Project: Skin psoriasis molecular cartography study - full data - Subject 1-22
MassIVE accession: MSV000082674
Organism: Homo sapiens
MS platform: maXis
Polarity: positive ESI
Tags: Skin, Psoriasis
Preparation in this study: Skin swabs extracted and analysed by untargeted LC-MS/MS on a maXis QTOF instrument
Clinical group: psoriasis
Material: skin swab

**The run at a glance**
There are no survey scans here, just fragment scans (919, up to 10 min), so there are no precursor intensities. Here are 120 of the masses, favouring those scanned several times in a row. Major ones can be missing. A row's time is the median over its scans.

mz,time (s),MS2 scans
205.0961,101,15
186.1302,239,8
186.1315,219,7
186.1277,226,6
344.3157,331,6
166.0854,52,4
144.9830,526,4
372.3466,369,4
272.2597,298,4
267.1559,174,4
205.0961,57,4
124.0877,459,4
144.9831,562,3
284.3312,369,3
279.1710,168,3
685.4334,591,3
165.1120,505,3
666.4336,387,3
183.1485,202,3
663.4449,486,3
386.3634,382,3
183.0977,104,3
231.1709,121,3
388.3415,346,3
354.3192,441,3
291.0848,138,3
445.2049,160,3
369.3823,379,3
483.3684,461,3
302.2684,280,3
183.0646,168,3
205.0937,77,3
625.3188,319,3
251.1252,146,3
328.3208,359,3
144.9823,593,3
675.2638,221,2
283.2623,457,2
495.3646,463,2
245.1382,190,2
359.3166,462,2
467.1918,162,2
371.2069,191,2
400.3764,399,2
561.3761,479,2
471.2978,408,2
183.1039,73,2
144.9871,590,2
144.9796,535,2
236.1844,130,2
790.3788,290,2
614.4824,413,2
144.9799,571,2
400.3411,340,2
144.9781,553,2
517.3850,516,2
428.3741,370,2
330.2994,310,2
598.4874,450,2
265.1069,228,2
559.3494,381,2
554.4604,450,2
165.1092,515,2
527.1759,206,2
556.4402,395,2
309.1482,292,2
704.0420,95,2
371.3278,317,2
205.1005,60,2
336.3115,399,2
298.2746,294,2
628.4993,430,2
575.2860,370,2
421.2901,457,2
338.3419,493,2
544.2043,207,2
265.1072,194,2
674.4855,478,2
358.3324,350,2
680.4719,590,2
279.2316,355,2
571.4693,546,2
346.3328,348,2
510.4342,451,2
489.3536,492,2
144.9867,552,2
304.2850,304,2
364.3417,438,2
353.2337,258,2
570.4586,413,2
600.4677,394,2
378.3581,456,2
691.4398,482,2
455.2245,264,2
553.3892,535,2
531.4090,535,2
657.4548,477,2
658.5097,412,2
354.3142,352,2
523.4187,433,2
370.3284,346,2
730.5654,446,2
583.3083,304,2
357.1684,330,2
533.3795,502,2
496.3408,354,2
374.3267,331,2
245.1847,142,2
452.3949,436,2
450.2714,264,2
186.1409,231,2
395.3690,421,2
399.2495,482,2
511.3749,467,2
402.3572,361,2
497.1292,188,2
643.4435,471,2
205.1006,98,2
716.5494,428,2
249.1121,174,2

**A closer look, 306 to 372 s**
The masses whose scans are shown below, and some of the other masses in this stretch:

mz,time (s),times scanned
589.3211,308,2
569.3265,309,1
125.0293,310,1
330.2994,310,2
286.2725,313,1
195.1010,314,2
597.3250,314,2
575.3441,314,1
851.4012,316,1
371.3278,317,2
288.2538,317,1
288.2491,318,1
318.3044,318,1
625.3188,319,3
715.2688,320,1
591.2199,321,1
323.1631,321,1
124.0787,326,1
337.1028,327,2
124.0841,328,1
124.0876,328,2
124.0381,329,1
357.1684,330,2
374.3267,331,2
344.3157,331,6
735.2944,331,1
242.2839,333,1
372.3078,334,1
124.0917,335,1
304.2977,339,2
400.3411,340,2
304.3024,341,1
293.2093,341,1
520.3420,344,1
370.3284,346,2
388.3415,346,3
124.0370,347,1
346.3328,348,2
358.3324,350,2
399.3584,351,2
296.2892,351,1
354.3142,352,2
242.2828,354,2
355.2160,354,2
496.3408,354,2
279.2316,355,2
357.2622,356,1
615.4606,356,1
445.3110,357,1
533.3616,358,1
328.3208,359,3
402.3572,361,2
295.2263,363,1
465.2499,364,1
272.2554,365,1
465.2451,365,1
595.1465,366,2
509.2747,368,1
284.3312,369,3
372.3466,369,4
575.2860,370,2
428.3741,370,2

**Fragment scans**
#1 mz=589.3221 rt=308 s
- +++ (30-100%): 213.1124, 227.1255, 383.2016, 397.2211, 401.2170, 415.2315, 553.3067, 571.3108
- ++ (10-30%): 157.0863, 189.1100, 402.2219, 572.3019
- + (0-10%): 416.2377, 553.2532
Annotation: Tentative composition C29H49O12+.
Annotated peaks: 157.0863 C8H13O3+; 213.1124 C11H17O4+; 397.2211 C21H33O7+; 401.2170 C20H33O8+; 415.2315 C21H35O8+; 571.3108 C29H47O11+ (H2O lost)

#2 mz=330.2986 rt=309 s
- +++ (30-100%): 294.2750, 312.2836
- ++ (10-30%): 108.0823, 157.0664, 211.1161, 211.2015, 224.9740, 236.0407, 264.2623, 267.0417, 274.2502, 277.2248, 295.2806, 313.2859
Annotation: Composition C19H40NO3+; not identified further. A better scan would help confirm this.

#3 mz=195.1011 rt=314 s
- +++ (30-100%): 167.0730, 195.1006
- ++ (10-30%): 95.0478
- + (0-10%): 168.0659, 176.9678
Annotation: Tentative composition C11H15O3+.

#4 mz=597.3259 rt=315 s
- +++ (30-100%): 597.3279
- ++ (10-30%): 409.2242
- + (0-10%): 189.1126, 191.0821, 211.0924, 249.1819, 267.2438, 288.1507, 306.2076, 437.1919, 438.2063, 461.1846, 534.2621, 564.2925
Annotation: Tentative composition C29H50NaO11+. A better scan would help confirm this.
Annotated peaks: 189.1126 C9H17O4+; 211.0924 C9H16NaO4+; 249.1819 C14H26NaO2+; 288.1507 C21H20O+•; 409.2242 C22H33O7+; 597.3279 precursor

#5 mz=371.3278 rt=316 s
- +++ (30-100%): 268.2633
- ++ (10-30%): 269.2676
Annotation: Tentative composition C21H43N2O3+.
Annotated peaks: 268.2633 C17H34NO+

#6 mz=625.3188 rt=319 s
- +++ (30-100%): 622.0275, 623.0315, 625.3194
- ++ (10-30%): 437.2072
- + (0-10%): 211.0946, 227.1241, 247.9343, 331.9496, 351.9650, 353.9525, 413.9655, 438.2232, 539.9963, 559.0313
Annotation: Tentative composition C30H50NaO12+. A better scan would help confirm this. Much of the strong signal is not assigned to this ion.

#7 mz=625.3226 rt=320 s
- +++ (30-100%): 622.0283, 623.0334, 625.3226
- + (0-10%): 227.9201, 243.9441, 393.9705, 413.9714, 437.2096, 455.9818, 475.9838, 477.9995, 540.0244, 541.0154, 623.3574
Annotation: Tentative composition C30H50NaO12+. A better scan would help confirm this. Much of the strong signal is not assigned to this ion.

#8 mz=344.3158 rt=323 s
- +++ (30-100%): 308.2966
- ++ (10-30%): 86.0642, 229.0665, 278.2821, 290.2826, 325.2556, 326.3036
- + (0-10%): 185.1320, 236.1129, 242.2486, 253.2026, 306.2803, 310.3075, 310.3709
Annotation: Ion C20H42NO3+, likely [M+H]+ of C20H41NO3; structure open.
Annotated peaks: 242.2486 C15H32NO+; 278.2821 C19H36N+; 290.2826 C20H36N+ (3 H2O lost); 308.2966 C20H38NO+ (2 H2O lost); 326.3036 C20H40NO2+ (H2O lost)

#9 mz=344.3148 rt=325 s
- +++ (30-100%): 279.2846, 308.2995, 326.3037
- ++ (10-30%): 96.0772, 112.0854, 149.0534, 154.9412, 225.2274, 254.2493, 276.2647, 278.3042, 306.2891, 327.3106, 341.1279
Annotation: Composition C20H42NO3+; not identified further. Much of the strong signal is not assigned to this ion.

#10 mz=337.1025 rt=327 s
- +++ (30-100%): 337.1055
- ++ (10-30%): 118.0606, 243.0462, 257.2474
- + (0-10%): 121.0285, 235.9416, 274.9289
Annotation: Tentative composition C18H18NaO5+. This ion alone may not settle the call.

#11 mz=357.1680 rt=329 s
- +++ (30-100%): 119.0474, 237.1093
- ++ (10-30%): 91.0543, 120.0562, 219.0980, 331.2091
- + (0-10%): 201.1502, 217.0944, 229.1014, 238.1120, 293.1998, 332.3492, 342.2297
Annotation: Tentative composition C21H25O5+. A better scan would help confirm this. Much of the strong signal is not assigned to this ion.

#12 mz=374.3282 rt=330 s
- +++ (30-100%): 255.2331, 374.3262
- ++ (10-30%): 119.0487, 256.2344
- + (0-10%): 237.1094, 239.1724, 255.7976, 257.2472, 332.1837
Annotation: Tentatively bis(2-hydroxyethyl)-methyl-(2-tetradecanoyloxyethyl)azanium, CCCCCCCCCCCCCC(=O)OCC[N+](C)(CCO)CCO or a related isomer (C21H44NO4, [M]+).
Annotated peaks: 119.0487 C8H7O+; 255.2331 C16H31O2+; 374.3262 precursor

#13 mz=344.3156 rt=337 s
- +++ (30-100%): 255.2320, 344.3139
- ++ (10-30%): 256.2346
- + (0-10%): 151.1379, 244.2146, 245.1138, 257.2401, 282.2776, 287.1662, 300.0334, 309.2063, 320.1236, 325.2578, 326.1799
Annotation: Composition C20H42NO3+; not identified further. A better scan would help confirm this.
Annotated peaks: 255.2320 C16H31O2+ (C4H11NO lost); 344.3139 precursor

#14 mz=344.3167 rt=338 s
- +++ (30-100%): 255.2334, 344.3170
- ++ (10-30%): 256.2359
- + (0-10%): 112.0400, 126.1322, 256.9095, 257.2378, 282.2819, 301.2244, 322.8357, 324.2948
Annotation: Composition C20H42NO3+; not identified further. A better scan would help confirm this.
Annotated peaks: 255.2334 C16H31O2+ (C4H11NO lost); 344.3170 precursor

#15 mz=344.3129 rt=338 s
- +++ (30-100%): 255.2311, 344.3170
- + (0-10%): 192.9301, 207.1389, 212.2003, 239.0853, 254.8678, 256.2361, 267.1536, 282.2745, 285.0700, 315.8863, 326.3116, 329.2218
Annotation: Composition C20H42NO3+; not identified further. A better scan would help confirm this.
Annotated peaks: 255.2311 C16H31O2+ (C4H11NO lost); 344.3170 precursor

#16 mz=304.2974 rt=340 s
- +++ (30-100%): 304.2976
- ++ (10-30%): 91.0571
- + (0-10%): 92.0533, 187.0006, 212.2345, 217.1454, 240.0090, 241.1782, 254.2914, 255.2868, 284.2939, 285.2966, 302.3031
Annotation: Tentative composition C21H38N+. A better scan would help confirm this.

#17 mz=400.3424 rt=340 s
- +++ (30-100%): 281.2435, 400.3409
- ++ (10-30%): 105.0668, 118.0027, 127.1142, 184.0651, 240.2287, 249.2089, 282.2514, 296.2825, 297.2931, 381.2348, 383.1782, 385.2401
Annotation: Tentative composition C23H46NO4+. A better scan would help confirm this. Much of the strong signal is not assigned to this ion.

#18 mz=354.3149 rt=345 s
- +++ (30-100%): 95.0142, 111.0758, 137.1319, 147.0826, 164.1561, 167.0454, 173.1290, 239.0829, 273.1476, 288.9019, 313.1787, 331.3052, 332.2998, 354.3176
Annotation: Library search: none. No confident formula. Fragments with one fitting formula: 137.1319 C10H17+.

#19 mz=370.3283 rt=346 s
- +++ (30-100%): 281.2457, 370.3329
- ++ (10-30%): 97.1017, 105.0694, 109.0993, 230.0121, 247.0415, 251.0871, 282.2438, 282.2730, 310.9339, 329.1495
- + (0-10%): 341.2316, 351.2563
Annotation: Composition C22H44NO3+; not identified further. A better scan would help confirm this.
Annotated peaks: 97.1017 C7H13+; 105.0694 C8H9+; 281.2457 C18H33O2+ (C4H11NO lost); 282.2438 C17H32NO2+ (C5H12O lost); 370.3329 precursor

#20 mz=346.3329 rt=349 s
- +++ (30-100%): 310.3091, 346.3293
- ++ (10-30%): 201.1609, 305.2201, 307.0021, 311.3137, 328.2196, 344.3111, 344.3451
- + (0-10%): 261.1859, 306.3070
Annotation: Tentative composition C20H44NO3+. A better scan would help confirm this.

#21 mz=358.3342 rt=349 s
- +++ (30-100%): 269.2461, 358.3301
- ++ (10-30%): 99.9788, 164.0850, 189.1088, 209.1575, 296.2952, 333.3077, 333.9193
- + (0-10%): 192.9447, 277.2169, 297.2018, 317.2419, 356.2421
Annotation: Tentative composition C21H44NO3+. A better scan would help confirm this.

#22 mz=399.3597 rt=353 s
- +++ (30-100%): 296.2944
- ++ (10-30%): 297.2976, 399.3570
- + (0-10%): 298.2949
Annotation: Likely pendecamaine, CCCCCCCCCCCCCCCC(=O)NCCC[N+](C)(C)CC(=O)[O-] or a close isomer (C23H46N2O3, [M+H]+). Class: Carboxylic acids and derivatives.
Annotated peaks: 296.2944 C19H38NO+; 399.3570 precursor

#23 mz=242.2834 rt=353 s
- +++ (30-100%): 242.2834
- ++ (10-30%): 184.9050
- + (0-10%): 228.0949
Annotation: Composition C16H36N+; not identified further. A better scan would help confirm this.

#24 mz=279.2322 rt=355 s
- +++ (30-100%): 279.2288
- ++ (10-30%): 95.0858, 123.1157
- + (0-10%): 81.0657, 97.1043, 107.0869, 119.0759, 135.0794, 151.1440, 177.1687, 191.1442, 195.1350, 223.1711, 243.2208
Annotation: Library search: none. No confident formula. Losses from the precursor: C4H8 to 223.1711. Fragments with one fitting formula: 95.0858 C7H11+.

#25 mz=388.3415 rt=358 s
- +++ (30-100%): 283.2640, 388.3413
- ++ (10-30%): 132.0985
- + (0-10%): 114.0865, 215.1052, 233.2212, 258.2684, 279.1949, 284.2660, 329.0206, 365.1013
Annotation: Tentative composition C22H46NO4+. A better scan would help confirm this.
Annotated peaks: 283.2640 C18H35O2+; 388.3413 precursor

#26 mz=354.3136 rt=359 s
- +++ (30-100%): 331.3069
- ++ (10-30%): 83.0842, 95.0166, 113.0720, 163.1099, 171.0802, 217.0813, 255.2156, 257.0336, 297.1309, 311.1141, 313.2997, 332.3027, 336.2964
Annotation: Tentative composition C23H41NNa+. This ion alone may not settle the call. Much of the strong signal is not assigned to this ion.

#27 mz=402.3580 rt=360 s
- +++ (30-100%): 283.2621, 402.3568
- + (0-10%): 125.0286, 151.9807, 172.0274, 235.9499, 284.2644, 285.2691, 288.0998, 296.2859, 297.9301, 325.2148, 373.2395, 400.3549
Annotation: Composition C23H48NO4+; not identified further. A better scan would help confirm this.
Annotated peaks: 283.2621 C18H35O2+; 402.3568 precursor

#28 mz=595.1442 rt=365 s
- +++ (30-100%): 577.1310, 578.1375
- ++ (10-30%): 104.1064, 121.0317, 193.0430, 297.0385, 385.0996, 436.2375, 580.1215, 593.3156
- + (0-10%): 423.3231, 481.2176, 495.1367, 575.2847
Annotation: Tentative composition C30H27O13+. A better scan would help confirm this.
Annotated peaks: 297.0385 C16H9O6+; 577.1310 C30H25O12+ (H2O lost); 578.1375 C30H26O12+•; 580.1215 C29H24O13+•

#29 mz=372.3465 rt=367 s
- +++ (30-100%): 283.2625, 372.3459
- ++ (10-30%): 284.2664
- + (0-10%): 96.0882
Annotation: Composition C22H46NO3+; not identified further. A better scan would help confirm this.
Annotated peaks: 283.2625 C18H35O2+ (C4H11NO lost); 372.3459 precursor

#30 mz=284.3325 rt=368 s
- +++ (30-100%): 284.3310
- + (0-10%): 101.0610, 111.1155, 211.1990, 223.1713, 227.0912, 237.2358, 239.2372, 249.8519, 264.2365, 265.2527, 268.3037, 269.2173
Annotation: Tentative composition C19H42N+. A better scan would help confirm this.

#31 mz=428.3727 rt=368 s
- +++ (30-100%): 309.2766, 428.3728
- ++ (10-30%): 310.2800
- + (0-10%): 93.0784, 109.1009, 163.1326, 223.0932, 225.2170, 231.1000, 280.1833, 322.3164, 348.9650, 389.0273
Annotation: Composition C25H50NO4+; not identified further. A better scan would help confirm this.
Ranked candidates for C25H50NO4 [M]+: CCCCCCCCC=CCCCCCCCC(=O)OCC[N+](C)(CCO)CCO, p=10%; CCCCCCCCCCCCCCCC(CC(=O)OCC[N+](C)(C)C)OC(C)=O (in silico), p=5%; not listed, p=85%
Annotated peaks: 109.1009 C8H13+; 163.1326 C8H19O3+; 309.2766 C20H37O2+; 428.3728 precursor

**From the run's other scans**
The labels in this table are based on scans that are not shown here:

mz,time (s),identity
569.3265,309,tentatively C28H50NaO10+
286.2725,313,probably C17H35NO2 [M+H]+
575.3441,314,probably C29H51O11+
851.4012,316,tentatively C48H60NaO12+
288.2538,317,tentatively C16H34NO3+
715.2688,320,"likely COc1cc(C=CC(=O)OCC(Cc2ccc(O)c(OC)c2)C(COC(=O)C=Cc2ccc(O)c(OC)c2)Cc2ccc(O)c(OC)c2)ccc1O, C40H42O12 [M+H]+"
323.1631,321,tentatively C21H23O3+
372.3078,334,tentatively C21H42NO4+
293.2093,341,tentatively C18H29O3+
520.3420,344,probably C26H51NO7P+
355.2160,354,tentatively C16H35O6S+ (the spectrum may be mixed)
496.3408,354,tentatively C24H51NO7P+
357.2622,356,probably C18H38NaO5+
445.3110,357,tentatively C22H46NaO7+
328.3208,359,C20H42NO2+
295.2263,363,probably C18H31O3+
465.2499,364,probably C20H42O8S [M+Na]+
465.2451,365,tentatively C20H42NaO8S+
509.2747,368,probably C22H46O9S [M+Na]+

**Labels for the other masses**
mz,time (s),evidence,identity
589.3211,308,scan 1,tentatively C29H49O12+
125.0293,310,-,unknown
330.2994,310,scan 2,probably C19H40NO3+
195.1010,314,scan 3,tentatively C11H15O3+
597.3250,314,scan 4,tentatively C29H50NaO11+
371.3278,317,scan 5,tentatively C21H43N2O3+
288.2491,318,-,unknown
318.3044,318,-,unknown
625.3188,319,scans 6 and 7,tentatively C30H50NaO12+ (the spectrum may be mixed)
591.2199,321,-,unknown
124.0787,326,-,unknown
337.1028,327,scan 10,tentatively C18H18NaO5+
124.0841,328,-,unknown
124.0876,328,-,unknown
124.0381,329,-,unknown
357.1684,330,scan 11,tentatively C21H25O5+ (the spectrum may be mixed)
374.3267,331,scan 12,"tentatively bis(2-hydroxyethyl)-methyl-(2-tetradecanoyloxyethyl)azanium or an isomer, C21H44NO4 [M]+, usually a lab contaminant"
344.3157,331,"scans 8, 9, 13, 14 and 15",probably C20H41NO3 [M+H]+
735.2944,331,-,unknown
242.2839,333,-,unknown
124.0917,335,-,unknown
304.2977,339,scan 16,tentatively C21H38N+
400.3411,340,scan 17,tentatively C23H46NO4+ (the spectrum may be mixed)
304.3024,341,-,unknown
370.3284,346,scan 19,probably C22H44NO3+
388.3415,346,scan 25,tentatively C22H46NO4+
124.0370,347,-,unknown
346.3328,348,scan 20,tentatively C20H44NO3+
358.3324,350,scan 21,tentatively C21H44NO3+
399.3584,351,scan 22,"likely pendecamaine or an isomer, C23H46N2O3 [M+H]+, usually a lab contaminant"
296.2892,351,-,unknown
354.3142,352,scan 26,tentatively C23H41NNa+ (the spectrum may be mixed)
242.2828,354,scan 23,probably C16H36N+
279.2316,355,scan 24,unknown
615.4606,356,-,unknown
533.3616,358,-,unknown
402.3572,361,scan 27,probably C23H48NO4+
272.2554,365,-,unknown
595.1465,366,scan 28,tentatively C30H27O13+
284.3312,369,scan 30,tentatively C19H42N+
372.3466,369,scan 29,probably C22H46NO3+
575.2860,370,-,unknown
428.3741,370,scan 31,probably C25H50NO4+